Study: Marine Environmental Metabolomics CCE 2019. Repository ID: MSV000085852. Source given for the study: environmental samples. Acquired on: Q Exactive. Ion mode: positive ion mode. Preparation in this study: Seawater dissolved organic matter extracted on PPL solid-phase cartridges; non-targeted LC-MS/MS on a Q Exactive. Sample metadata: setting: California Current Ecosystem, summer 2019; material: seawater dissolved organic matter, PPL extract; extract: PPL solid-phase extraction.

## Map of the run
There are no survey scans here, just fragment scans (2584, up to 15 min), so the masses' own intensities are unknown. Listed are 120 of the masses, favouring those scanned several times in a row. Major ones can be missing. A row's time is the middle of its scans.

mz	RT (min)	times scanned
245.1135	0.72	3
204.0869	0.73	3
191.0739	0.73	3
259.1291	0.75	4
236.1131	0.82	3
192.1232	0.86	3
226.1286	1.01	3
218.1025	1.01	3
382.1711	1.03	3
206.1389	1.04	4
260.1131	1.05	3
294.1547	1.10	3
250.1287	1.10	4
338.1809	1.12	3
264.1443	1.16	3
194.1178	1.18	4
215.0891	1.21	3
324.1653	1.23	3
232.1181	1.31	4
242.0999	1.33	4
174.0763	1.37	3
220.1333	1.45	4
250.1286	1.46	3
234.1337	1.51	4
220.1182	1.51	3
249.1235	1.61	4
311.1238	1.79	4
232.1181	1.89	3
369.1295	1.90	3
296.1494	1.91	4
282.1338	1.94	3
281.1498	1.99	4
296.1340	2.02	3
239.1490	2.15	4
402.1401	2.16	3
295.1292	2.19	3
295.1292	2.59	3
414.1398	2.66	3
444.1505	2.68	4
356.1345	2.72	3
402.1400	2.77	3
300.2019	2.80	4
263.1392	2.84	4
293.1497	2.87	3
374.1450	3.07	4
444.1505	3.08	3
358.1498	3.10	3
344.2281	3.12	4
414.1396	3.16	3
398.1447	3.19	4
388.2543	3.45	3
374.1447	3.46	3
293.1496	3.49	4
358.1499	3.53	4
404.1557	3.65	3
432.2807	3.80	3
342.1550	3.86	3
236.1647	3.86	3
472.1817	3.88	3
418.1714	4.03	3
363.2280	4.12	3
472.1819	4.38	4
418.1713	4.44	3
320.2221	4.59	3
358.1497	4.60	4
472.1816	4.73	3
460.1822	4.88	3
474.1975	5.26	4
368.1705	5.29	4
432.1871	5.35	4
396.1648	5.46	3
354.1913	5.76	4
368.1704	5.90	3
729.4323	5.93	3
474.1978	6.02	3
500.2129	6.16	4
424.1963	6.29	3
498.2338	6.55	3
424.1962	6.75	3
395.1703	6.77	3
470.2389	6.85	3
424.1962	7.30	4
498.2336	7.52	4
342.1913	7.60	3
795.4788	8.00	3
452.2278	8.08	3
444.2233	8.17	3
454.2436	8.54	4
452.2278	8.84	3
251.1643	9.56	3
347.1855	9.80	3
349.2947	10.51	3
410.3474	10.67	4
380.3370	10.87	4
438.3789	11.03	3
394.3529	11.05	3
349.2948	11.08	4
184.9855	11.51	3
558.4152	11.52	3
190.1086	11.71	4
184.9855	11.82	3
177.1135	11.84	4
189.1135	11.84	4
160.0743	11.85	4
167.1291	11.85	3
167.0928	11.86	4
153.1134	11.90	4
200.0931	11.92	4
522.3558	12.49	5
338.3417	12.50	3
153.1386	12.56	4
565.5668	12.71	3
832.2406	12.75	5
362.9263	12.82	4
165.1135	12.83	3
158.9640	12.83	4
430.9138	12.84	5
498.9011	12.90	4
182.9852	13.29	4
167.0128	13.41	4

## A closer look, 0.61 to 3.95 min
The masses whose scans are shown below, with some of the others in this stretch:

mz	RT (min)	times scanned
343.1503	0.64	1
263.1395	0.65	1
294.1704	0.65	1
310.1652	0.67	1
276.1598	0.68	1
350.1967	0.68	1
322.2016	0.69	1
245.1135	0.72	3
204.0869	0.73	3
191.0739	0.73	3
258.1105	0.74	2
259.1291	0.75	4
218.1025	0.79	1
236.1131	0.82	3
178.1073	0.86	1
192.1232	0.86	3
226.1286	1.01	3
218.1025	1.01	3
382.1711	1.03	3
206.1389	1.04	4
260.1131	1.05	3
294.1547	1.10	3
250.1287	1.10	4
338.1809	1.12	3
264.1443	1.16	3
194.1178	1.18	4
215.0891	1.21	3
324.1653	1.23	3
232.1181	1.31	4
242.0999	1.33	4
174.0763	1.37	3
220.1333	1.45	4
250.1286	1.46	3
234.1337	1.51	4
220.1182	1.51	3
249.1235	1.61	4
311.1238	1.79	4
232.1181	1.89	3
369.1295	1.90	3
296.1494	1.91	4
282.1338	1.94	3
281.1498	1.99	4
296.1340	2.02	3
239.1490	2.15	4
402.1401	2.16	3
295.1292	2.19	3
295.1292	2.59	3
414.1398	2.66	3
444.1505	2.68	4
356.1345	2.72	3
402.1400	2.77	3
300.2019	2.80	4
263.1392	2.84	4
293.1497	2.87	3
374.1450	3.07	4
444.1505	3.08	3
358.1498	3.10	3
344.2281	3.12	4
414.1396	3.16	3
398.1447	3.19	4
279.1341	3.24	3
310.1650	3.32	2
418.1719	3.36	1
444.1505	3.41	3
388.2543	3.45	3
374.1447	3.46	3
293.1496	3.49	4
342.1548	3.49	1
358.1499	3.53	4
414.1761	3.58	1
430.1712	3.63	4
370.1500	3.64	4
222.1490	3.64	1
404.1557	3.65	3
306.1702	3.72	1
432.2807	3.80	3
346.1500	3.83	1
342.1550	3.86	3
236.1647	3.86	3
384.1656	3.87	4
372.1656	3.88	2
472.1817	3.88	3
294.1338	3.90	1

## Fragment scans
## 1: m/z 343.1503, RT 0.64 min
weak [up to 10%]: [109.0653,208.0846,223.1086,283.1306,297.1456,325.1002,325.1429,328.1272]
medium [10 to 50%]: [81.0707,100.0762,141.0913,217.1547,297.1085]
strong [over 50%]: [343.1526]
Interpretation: C15H23N2O7+; most likely C15H22N2O7 as [M+H]+. No structure assigned. (p = 0.93). Likely class: Carboxylic acids and derivatives.
Peak assignments: 81.0707 C6H9+ | 100.0762 C5H10NO+ | 109.0653 C7H9O+ | 141.0913 C8H13O2+ | 208.0846 C10H12N2O3+• | 223.1086 C11H15N2O3+ | 283.1306 C13H19N2O5+ (C2H4O2 lost) | 297.1085 C13H17N2O6+ (C2H6O lost) | 297.1456 C14H21N2O5+ (CH2O2 lost) | 328.1272 C14H20N2O7+• | 343.1526 C15H23N2O7+ (precursor)

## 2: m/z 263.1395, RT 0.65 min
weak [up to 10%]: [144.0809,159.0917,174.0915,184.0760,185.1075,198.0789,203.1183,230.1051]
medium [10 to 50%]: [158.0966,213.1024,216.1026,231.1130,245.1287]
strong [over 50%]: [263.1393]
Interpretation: Ion formula C14H19N2O3+; adduct and structure open. (p = 1.00).
Peak assignments: 144.0809 C10H10N+ | 158.0966 C11H12N+ | 159.0917 C10H11N2+ | 174.0915 C11H12NO+ (C3H7NO2 lost) | 184.0760 C12H10NO+ | 185.1075 C12H13N2+ (C2H6O3 lost) | 198.0789 C12H10N2O+• | 203.1183 C12H15N2O+ (C2H4O2 lost) | 213.1024 C13H13N2O+ | 216.1026 C13H14NO2+ (CH5NO lost) | 231.1130 C13H15N2O2+ (CH4O lost) | 245.1287 C14H17N2O2+ (H2O lost) | 263.1393 C14H19N2O3+ (precursor)

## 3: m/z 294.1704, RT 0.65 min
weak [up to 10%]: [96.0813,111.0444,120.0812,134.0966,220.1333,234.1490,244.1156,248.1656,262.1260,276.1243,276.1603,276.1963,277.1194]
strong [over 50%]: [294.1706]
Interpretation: Ion formula C16H24NO4+; adduct and structure open. (p = 0.94).
Peak assignments: 96.0813 C6H10N+ | 111.0444 C6H7O2+ | 120.0812 C8H10N+ | 134.0966 C9H12N+ | 220.1333 C13H18NO2+ (C3H6O2 lost) | 234.1490 C14H20NO2+ (C2H4O2 lost) | 248.1656 C15H22NO2+ (CH2O2 lost) | 276.1603 C16H22NO3+ (H2O lost) | 294.1706 C16H24NO4+ (precursor)

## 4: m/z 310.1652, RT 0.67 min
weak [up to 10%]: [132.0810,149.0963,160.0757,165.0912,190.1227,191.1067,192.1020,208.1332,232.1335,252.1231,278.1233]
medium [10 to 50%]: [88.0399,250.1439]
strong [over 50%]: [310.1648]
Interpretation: Ion formula C16H24NO5+; adduct and structure open. (p = 1.00).
Peak assignments: 88.0399 C3H6NO2+ | 132.0810 C9H10N+ | 149.0963 C10H13O+ | 160.0757 C10H10NO+ | 165.0912 C10H13O2+ | 190.1227 C12H16NO+ | 191.1067 C12H15O2+ | 192.1020 C11H14NO2+ | 208.1332 C12H18NO2+ | 232.1335 C14H18NO2+ (C2H6O3 lost) | 250.1439 C14H20NO3+ (C2H4O2 lost) | 252.1231 C13H18NO4+ (C3H6O lost) | 310.1648 C16H24NO5+ (precursor)

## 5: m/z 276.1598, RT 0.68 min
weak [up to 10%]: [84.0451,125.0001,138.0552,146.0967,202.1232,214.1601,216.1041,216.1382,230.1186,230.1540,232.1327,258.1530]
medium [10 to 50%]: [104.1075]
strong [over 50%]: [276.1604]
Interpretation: Ion formula C16H22NO3+; adduct and structure open. (p = 0.99).
Peak assignments: 84.0451 C4H6NO+ | 104.1075 C5H14NO+ | 138.0552 C7H8NO2+ | 146.0967 C10H12N+ | 202.1232 C13H16NO+ (C3H6O2 lost) | 214.1601 C15H20N+ (CH2O3 lost) | 216.1382 C14H18NO+ (C2H4O2 lost) | 230.1186 C14H16NO2+ (C2H6O lost) | 230.1540 C15H20NO+ (CH2O2 lost) | 276.1604 C16H22NO3+ (precursor)

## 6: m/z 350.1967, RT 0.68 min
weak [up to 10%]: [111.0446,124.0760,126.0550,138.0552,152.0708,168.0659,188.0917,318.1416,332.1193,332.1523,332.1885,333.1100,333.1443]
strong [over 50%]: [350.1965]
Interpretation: C19H28NO5+; most likely C19H27NO5 as [M+H]+. No structure assigned. This scan alone may not settle the call. (p = 0.72).
Peak assignments: 111.0446 C6H7O2+ | 124.0760 C7H10NO+ | 126.0550 C6H8NO2+ | 138.0552 C7H8NO2+ | 152.0708 C8H10NO2+ | 168.0659 C8H10NO3+ | 188.0917 C8H14NO4+ | 350.1965 C19H28NO5+ (precursor)

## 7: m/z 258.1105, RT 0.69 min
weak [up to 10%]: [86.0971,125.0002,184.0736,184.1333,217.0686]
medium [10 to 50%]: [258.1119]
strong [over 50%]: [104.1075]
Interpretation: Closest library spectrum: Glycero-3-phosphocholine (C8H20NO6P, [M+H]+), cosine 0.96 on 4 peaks; too weak to name it. Formula candidates: C8H21NO6P+, score 0.34; C10H21KNO4+, score 0.23. By mass alone: 104.1075 C5H14NO+, 86.0971 C5H12N+. Often a marker: 104.1075 (choline); isomers are possible.

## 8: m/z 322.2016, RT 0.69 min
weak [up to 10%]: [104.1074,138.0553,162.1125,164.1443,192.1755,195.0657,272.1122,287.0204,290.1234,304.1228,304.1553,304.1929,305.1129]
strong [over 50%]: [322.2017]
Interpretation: Ion formula C18H28NO4+; adduct and structure open. This scan alone may not settle the call. (p = 0.95).
Peak assignments: 104.1074 C5H14NO+ | 138.0553 C7H8NO2+ | 162.1125 C7H16NO3+ | 164.1443 C11H18N+ | 192.1755 C13H22N+ | 195.0657 C10H11O4+ | 304.1929 C18H26NO3+ (H2O lost) | 322.2017 C18H28NO4+ (precursor)

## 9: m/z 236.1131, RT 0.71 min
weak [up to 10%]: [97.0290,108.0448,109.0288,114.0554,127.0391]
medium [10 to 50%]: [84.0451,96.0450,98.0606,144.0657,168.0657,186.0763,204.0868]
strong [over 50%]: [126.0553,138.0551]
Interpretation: [M+H]+ of C9H17NO6; probably Methyl 2-acetamido-2-deoxy-glucopyranoside, COC1OC(CO)C(O)C(O)C1NC(C)=O or a near isomer. (p = 0.78). Likely class: Organooxygen compounds.
Peak assignments: 84.0451 C4H6NO+ | 96.0450 C5H6NO+ | 97.0290 C5H5O2+ | 98.0606 C5H8NO+ | 126.0553 C6H8NO2+ | 138.0551 C7H8NO2+ | 144.0657 C6H10NO3+ (C3H8O3 lost) | 168.0657 C8H10NO3+ | 186.0763 C8H12NO4+ | 204.0868 C8H14NO5+ (CH4O lost)

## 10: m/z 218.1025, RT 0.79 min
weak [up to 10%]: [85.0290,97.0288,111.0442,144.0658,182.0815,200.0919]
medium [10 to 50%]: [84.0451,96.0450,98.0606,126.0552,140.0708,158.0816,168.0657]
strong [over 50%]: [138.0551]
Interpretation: Appears at about the same time as scan 9, and together they fit one molecule, C9H17NO6, as [M+H]+ there and [M+H-H2O]+ here. The ion is then C9H16NO5+.
Peak assignments: 84.0451 C4H6NO+ | 85.0290 C4H5O2+ | 96.0450 C5H6NO+ | 97.0288 C5H5O2+ | 98.0606 C5H8NO+ | 111.0442 C6H7O2+ | 126.0552 C6H8NO2+ (C3H8O3 lost) | 138.0551 C7H8NO2+ | 140.0708 C7H10NO2+ (C2H6O3 lost) | 144.0658 C6H10NO3+ (C3H6O2 lost) | 158.0816 C7H12NO3+ (C2H4O2 lost) | 168.0657 C8H10NO3+ | 182.0815 C9H12NO3+ (2 H2O lost) | 200.0919 C9H14NO4+ (H2O lost)

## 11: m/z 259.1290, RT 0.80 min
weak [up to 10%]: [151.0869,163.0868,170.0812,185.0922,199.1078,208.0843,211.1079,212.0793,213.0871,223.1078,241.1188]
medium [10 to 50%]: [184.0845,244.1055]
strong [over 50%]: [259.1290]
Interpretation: C11H19N2O5+; most likely C11H18N2O5 as [M+H]+. No structure assigned. (p = 1.00).
Possible structures for C11H18N2O5 [M+H]+ (probability): aplysiapalythine C, CN=C1CC(O)(CO)CC(NCC(=O)O)=C1OC 0.29 | COC1=C(NC=C(O)CO)CC(O)(CO)CC1=N (in silico) 0.06 | something else 0.65
Peak assignments: 151.0869 C8H11N2O+ | 163.0868 C9H11N2O+ | 170.0812 C8H12NO3+ (C3H7NO2 lost) | 184.0845 C8H12N2O3+• | 185.0922 C8H13N2O3+ (C3H6O2 lost) | 211.1079 C10H15N2O3+ (CH4O2 lost) | 212.0793 C9H12N2O4+• | 213.0871 C9H13N2O4+ (C2H6O lost) | 223.1078 C11H15N2O3+ (2 H2O lost) | 241.1188 C11H17N2O4+ (H2O lost) | 244.1055 C10H16N2O5+• | 259.1290 C11H19N2O5+ (precursor)

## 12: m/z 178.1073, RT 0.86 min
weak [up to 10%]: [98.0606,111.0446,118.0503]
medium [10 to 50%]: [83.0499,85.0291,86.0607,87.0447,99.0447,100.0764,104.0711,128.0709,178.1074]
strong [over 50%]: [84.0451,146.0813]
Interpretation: Ion formula C7H16NO4+; adduct and structure open. (p = 1.00). Likely class: Organooxygen compounds.
Peak assignments: 83.0499 C5H7O+ | 84.0451 C4H6NO+ | 85.0291 C4H5O2+ | 86.0607 C4H8NO+ (C3H8O3 lost) | 87.0447 C4H7O2+ (C3H9NO2 lost) | 98.0606 C5H8NO+ | 99.0447 C5H7O2+ | 100.0764 C5H10NO+ (C2H6O3 lost) | 104.0711 C4H10NO2+ (C3H6O2 lost) | 111.0446 C6H7O2+ | 118.0503 C4H8NO3+ (C3H8O lost) | 128.0709 C6H10NO2+ | 146.0813 C6H12NO3+ (CH4O lost) | 178.1074 C7H16NO4+ (precursor)

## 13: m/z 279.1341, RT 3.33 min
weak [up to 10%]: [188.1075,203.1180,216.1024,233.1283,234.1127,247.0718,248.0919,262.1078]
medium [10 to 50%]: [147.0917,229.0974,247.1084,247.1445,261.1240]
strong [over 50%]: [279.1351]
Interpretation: Ion formula C14H19N2O4+; adduct and structure open. (p = 0.95).
Peak assignments: 147.0917 C9H11N2+ | 188.1075 C12H14NO+ (C2H5NO3 lost) | 203.1180 C12H15N2O+ (C2H4O3 lost) | 216.1024 C13H14NO2+ (CH5NO2 lost) | 229.0974 C13H13N2O2+ | 233.1283 C13H17N2O2+ (CH2O2 lost) | 234.1127 C13H16NO3+ (CH3NO lost) | 247.1084 C13H15N2O3+ (CH4O lost) | 248.0919 C13H14NO4+ (CH5N lost) | 261.1240 C14H17N2O3+ (H2O lost) | 262.1078 C14H16NO4+ (NH3 lost) | 279.1351 C14H19N2O4+ (precursor)

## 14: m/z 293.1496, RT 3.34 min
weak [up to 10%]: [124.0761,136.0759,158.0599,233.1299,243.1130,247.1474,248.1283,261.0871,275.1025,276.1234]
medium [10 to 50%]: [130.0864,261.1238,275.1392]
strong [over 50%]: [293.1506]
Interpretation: Ion formula C15H21N2O4+; adduct and structure open. May be an in-source fragment. (p = 0.99).
Peak assignments: 124.0761 C7H10NO+ | 130.0864 C6H12NO2+ | 136.0759 C8H10NO+ | 158.0599 C10H8NO+ | 233.1299 C13H17N2O2+ (C2H4O2 lost) | 243.1130 C14H15N2O2+ | 248.1283 C14H18NO3+ (CH3NO lost) | 261.1238 C14H17N2O3+ (CH4O lost) | 275.1392 C15H19N2O3+ (H2O lost) | 276.1234 C15H18NO4+ (NH3 lost) | 293.1506 C15H21N2O4+ (precursor)

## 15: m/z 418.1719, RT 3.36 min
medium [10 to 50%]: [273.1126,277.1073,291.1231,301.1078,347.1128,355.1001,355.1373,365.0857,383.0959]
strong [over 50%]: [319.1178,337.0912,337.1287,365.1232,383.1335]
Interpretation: C18H28NO10+; most likely C18H24O10 as [M+NH4]+. No structure assigned. (p = 0.96).
Peak assignments: 273.1126 C16H17O4+ | 277.1073 C15H17O5+ | 291.1231 C16H19O5+ | 301.1078 C17H17O5+ | 319.1178 C17H19O6+ | 337.1287 C17H21O7+ | 347.1128 C18H19O7+ | 365.1232 C18H21O8+ (2 H2O + NH3 lost) | 383.1335 C18H23O9+ (H2O + NH3 lost)

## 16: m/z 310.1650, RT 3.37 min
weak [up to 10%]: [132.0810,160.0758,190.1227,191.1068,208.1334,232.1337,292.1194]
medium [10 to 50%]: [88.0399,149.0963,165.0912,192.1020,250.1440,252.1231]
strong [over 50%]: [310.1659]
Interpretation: Ion formula C16H24NO5+; adduct and structure open. (p = 1.00).
Peak assignments: 88.0399 C3H6NO2+ | 132.0810 C9H10N+ | 149.0963 C10H13O+ | 160.0758 C10H10NO+ | 165.0912 C10H13O2+ | 190.1227 C12H16NO+ | 191.1068 C12H15O2+ | 192.1020 C11H14NO2+ | 208.1334 C12H18NO2+ | 232.1337 C14H18NO2+ (C2H6O3 lost) | 250.1440 C14H20NO3+ (C2H4O2 lost) | 252.1231 C13H18NO4+ (C3H6O lost) | 310.1659 C16H24NO5+ (precursor)

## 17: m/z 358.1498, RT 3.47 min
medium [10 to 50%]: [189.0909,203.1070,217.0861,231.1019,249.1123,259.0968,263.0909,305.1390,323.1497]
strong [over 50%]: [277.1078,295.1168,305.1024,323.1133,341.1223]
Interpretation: C16H24NO8+; most likely C16H20O8 as [M+NH4]+. No structure assigned. (p = 0.95).
Peak assignments: 189.0909 C12H13O2+ | 203.1070 C13H15O2+ | 217.0861 C13H13O3+ | 231.1019 C14H15O3+ | 249.1123 C14H17O4+ | 259.0968 C15H15O4+ | 277.1078 C15H17O5+ | 305.1024 C16H17O6+ (2 H2O + NH3 lost) | 323.1133 C16H19O7+ (H2O + NH3 lost)

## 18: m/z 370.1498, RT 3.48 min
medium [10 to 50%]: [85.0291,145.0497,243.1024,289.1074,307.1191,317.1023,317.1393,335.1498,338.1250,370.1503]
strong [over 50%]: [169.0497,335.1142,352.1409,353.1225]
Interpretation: Ion formula C17H24NO8+; adduct and structure open. (p = 1.00).
Peak assignments: 85.0291 C4H5O2+ | 145.0497 C6H9O4+ | 169.0497 C8H9O4+ | 243.1024 C15H15O3+ | 289.1074 C16H17O5+ | 307.1191 C16H19O6+ (CH5NO2 lost) | 317.1023 C17H17O6+ (2 H2O + NH3 lost) | 335.1142 C17H19O7+ (H2O + NH3 lost) | 338.1250 C16H20NO7+ (CH4O lost) | 352.1409 C17H22NO7+ (H2O lost) | 370.1503 C17H24NO8+ (precursor)

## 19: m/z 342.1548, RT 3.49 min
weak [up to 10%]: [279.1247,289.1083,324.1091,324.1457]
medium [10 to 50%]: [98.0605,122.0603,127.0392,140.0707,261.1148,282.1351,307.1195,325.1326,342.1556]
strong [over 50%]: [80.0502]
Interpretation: Ion formula C16H24NO7+; adduct and structure open. (p = 0.98).
Peak assignments: 80.0502 C5H6N+ | 98.0605 C5H8NO+ | 122.0603 C7H8NO+ | 127.0392 C6H7O3+ | 140.0707 C7H10NO2+ | 279.1247 C15H19O5+ (CH5NO2 lost) | 282.1351 C14H20NO5+ (C2H4O2 lost) | 289.1083 C16H17O5+ (2 H2O + NH3 lost) | 307.1195 C16H19O6+ (H2O + NH3 lost) | 324.1457 C16H22NO6+ (H2O lost) | 342.1556 C16H24NO7+ (precursor)

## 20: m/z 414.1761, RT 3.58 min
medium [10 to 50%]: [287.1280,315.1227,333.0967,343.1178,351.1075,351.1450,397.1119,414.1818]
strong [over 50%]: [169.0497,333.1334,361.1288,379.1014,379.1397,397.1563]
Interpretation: C19H28NO9+; most likely C19H24O9 as [M+NH4]+. No structure assigned. (p = 0.98).
Peak assignments: 169.0497 C8H9O4+ | 287.1280 C17H19O4+ | 315.1227 C18H19O5+ | 333.1334 C18H21O6+ | 343.1178 C19H19O6+ | 351.1075 C17H19O8+ | 351.1450 C18H23O7+ (CH5NO2 lost) | 361.1288 C19H21O7+ (2 H2O + NH3 lost) | 379.1397 C19H23O8+ (H2O + NH3 lost) | 414.1818 C19H28NO9+ (precursor)

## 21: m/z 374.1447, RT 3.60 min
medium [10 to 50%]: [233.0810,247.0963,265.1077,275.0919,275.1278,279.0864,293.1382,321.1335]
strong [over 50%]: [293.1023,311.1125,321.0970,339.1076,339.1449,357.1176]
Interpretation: C16H24NO9+; most likely C16H20O9 as [M+NH4]+. No structure assigned. (p = 0.99).
Peak assignments: 233.0810 C13H13O4+ | 265.1077 C14H17O5+ | 275.0919 C15H15O5+ | 279.0864 C14H15O6+ | 293.1023 C15H17O6+ | 311.1125 C15H19O7+ (CH5NO2 lost) | 321.0970 C16H17O7+ (2 H2O + NH3 lost) | 339.1076 C16H19O8+ (H2O + NH3 lost)

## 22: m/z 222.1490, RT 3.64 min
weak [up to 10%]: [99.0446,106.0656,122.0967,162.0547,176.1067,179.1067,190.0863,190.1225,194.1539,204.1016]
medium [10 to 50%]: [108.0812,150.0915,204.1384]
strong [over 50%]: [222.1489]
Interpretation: Ion formula C13H20NO2+; adduct and structure open. (p = 1.00).
Peak assignments: 99.0446 C5H7O2+ | 106.0656 C7H8N+ | 108.0812 C7H10N+ | 122.0967 C8H12N+ | 150.0915 C9H12NO+ (C4H8O lost) | 176.1067 C11H14NO+ (C2H6O lost) | 179.1067 C11H15O2+ (C2H5N lost) | 190.1225 C12H16NO+ (CH4O lost) | 194.1539 C12H20NO+ (CO lost) | 204.1384 C13H18NO+ (H2O lost) | 222.1489 C13H20NO2+ (precursor)

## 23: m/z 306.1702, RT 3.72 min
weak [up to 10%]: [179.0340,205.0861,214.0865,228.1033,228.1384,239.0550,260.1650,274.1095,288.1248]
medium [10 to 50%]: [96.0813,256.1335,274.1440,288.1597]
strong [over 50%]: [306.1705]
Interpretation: C17H24NO4+; most likely C17H23NO4 as [M+H]+. No structure assigned. (p = 0.88).
Peak assignments: 96.0813 C6H10N+ | 179.0340 C9H7O4+ | 205.0861 C12H13O3+ | 228.1033 C14H14NO2+ | 228.1384 C15H18NO+ (C2H6O3 lost) | 256.1335 C16H18NO2+ | 260.1650 C16H22NO2+ (CH2O2 lost) | 274.1440 C16H20NO3+ (CH4O lost) | 288.1597 C17H22NO3+ (H2O lost) | 306.1705 C17H24NO4+ (precursor)

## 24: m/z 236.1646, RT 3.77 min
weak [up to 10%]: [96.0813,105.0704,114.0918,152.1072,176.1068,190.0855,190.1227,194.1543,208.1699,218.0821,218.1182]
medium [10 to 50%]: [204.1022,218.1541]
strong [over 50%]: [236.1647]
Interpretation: Ion formula C14H22NO2+; adduct and structure open. (p = 1.00).
Peak assignments: 96.0813 C6H10N+ | 105.0704 C8H9+ | 114.0918 C6H12NO+ | 152.1072 C9H14NO+ (C5H8O lost) | 176.1068 C11H14NO+ (C3H8O lost) | 190.1227 C12H16NO+ (C2H6O lost) | 194.1543 C12H20NO+ (C2H2O lost) | 208.1699 C13H22NO+ (CO lost) | 218.1541 C14H20NO+ (H2O lost) | 236.1647 C14H22NO2+ (precursor)

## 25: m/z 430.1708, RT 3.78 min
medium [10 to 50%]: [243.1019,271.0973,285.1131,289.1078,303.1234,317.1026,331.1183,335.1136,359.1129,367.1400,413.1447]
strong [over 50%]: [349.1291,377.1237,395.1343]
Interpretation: C19H28NO10+; most likely C19H24O10 as [M+NH4]+. No structure assigned. (p = 0.95).
Peak assignments: 271.0973 C16H15O4+ | 285.1131 C17H17O4+ | 289.1078 C16H17O5+ | 303.1234 C17H19O5+ | 317.1026 C17H17O6+ | 331.1183 C18H19O6+ | 335.1136 C17H19O7+ | 349.1291 C18H21O7+ | 359.1129 C19H19O7+ | 367.1400 C18H23O8+ (CH5NO2 lost) | 377.1237 C19H21O8+ (2 H2O + NH3 lost) | 395.1343 C19H23O9+ (H2O + NH3 lost) | 413.1447 C19H25O10+ (NH3 lost)

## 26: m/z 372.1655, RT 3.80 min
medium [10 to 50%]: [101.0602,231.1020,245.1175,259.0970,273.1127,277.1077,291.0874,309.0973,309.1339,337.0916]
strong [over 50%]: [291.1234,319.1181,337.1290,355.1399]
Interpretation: Ion formula C17H26NO8+; adduct and structure open. (p = 1.00).
Peak assignments: 101.0602 C5H9O2+ | 231.1020 C14H15O3+ | 245.1175 C15H17O3+ | 259.0970 C15H15O4+ | 273.1127 C16H17O4+ | 277.1077 C15H17O5+ | 291.0874 C15H15O6+ | 291.1234 C16H19O5+ | 309.0973 C15H17O7+ | 309.1339 C16H21O6+ (CH5NO2 lost) | 319.1181 C17H19O6+ (2 H2O + NH3 lost) | 337.1290 C17H21O7+ (H2O + NH3 lost) | 355.1399 C17H23O8+ (NH3 lost)

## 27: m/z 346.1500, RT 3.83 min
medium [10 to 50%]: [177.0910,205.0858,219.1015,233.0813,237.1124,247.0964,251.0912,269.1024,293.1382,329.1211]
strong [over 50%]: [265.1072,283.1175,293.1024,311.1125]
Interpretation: C15H24NO8+; most likely C15H20O8 as [M+NH4]+. No structure assigned. (p = 0.96).
Peak assignments: 177.0910 C11H13O2+ | 205.0858 C12H13O3+ | 219.1015 C13H15O3+ | 233.0813 C13H13O4+ | 237.1124 C13H17O4+ | 247.0964 C14H15O4+ | 265.1072 C14H17O5+ | 269.1024 C13H17O6+ (C2H7NO2 lost) | 283.1175 C14H19O6+ (CH5NO2 lost) | 293.1024 C15H17O6+ (2 H2O + NH3 lost) | 311.1125 C15H19O7+ (H2O + NH3 lost)

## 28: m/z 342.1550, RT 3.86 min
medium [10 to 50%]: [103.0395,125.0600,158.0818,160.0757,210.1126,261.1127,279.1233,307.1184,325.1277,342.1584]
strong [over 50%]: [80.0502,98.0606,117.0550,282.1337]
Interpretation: Ion formula C16H24NO7+; adduct and structure open. (p = 0.99).
Peak assignments: 80.0502 C5H6N+ | 98.0606 C5H8NO+ | 103.0395 C4H7O3+ | 117.0550 C5H9O3+ | 125.0600 C7H9O2+ | 158.0818 C7H12NO3+ | 160.0757 C10H10NO+ | 210.1126 C11H16NO3+ | 261.1127 C15H17O4+ | 279.1233 C15H19O5+ (CH5NO2 lost) | 282.1337 C14H20NO5+ (C2H4O2 lost) | 307.1184 C16H19O6+ (H2O + NH3 lost) | 342.1584 C16H24NO7+ (precursor)

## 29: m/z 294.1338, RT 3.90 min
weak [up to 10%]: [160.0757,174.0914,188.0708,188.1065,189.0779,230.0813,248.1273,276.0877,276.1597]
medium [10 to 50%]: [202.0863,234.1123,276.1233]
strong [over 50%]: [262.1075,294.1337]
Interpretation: C15H20NO5+; most likely C15H19NO5 as [M+H]+. No structure assigned. (p = 0.89).
Peak assignments: 160.0757 C10H10NO+ | 174.0914 C11H12NO+ | 188.0708 C11H10NO2+ | 202.0863 C12H12NO2+ (C3H8O3 lost) | 230.0813 C13H12NO3+ | 262.1075 C14H16NO4+ (CH4O lost) | 276.1233 C15H18NO4+ (H2O lost) | 294.1337 C15H20NO5+ (precursor)

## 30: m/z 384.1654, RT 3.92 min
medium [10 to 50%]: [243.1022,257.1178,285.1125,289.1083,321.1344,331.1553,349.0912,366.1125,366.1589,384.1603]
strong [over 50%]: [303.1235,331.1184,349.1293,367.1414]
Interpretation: C18H26NO8+; most likely C18H22O8 as [M+NH4]+. No structure assigned. (p = 0.95).
Peak assignments: 243.1022 C15H15O3+ | 257.1178 C16H17O3+ | 285.1125 C17H17O4+ | 289.1083 C16H17O5+ | 303.1235 C17H19O5+ | 321.1344 C17H21O6+ (CH5NO2 lost) | 331.1184 C18H19O6+ (2 H2O + NH3 lost) | 349.1293 C18H21O7+ (H2O + NH3 lost) | 367.1414 C18H23O8+ (NH3 lost)

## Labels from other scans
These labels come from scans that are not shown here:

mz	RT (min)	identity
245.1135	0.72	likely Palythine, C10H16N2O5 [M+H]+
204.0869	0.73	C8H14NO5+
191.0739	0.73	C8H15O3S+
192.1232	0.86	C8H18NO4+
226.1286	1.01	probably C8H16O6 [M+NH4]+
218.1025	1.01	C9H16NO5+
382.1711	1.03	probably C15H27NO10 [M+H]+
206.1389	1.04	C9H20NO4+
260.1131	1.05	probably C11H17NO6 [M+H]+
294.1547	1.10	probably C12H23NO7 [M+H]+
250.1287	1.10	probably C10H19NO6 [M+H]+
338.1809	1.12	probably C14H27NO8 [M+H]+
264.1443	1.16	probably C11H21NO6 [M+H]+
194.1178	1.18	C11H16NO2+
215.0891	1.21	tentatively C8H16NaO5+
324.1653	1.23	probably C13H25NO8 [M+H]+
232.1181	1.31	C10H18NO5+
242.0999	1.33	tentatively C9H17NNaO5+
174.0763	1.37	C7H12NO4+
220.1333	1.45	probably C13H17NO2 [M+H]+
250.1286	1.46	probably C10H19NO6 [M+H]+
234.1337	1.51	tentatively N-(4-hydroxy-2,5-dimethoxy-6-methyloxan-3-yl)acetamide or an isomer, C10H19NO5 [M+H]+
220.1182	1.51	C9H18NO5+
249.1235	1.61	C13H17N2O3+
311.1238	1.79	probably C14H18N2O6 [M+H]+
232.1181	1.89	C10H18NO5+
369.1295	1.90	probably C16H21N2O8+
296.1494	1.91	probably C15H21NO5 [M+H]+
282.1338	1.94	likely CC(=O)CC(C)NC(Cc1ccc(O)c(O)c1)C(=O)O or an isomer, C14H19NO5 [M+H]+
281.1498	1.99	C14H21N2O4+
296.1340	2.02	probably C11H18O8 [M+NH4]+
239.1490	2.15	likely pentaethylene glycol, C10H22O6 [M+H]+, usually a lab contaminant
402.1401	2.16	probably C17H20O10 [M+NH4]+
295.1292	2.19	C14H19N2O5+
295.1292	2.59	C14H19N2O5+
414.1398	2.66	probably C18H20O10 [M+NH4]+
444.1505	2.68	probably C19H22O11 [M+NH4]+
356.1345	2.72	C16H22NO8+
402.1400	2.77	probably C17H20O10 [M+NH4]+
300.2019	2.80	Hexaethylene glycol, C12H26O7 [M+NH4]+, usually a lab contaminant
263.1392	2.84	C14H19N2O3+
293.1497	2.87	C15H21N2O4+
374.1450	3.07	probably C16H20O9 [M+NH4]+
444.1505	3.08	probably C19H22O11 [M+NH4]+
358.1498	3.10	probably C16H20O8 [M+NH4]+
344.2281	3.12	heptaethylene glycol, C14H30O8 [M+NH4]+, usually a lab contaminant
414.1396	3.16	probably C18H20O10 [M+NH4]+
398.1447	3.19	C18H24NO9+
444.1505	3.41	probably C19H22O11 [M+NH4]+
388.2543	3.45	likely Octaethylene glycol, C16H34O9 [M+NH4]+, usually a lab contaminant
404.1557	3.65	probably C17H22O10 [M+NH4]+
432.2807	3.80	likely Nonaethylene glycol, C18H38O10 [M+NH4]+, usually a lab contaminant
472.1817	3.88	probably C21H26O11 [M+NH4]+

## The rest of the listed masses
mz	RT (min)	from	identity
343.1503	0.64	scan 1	probably C15H22N2O7 [M+H]+
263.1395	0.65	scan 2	C14H19N2O3+
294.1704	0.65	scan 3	C16H24NO4+
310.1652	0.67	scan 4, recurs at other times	C16H24NO5+ (perhaps background, or a peak's tail)
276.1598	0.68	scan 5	C16H22NO3+
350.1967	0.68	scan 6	probably C19H27NO5 [M+H]+
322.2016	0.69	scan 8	probably C18H28NO4+
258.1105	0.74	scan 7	no label
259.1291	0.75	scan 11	probably C11H18N2O5 [M+H]+
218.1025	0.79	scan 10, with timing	probably [M+H-H2O]+ of the molecule that gives 236.1131 (likely Methyl 2-acetamido-2-deoxy-glucopyranoside or an isomer)
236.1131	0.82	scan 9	likely Methyl 2-acetamido-2-deoxy-glucopyranoside or an isomer, C9H17NO6 [M+H]+
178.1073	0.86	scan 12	C7H16NO4+
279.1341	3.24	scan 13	C14H19N2O4+
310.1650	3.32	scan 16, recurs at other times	C16H24NO5+ (perhaps background, or a peak's tail)
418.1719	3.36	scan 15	probably C18H24O10 [M+NH4]+
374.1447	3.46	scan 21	probably C16H20O9 [M+NH4]+
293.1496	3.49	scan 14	C15H21N2O4+
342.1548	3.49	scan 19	C16H24NO7+
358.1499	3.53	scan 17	probably C16H20O8 [M+NH4]+
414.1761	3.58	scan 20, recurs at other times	probably C19H24O9 [M+NH4]+ (perhaps background, or a peak's tail)
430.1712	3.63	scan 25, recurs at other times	probably C19H24O10 [M+NH4]+ (perhaps background, or a peak's tail)
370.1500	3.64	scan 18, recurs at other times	C17H24NO8+ (perhaps background, or a peak's tail)
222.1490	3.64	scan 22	C13H20NO2+
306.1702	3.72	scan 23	probably C17H23NO4 [M+H]+
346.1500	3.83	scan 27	probably C15H20O8 [M+NH4]+
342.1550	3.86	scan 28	C16H24NO7+
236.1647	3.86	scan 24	C14H22NO2+
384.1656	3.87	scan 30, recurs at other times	probably C18H22O8 [M+NH4]+ (perhaps background, or a peak's tail)
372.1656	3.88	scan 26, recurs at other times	C17H26NO8+ (perhaps background, or a peak's tail)
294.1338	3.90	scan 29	probably C15H19NO5 [M+H]+

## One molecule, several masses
- At 0.82 min, 2 masses probably come from one molecule, likely Methyl 2-acetamido-2-deoxy-glucopyranoside or an isomer (C9H17NO6): 236.1131 [M+H]+ and 218.1025 [M+H-H2O]+.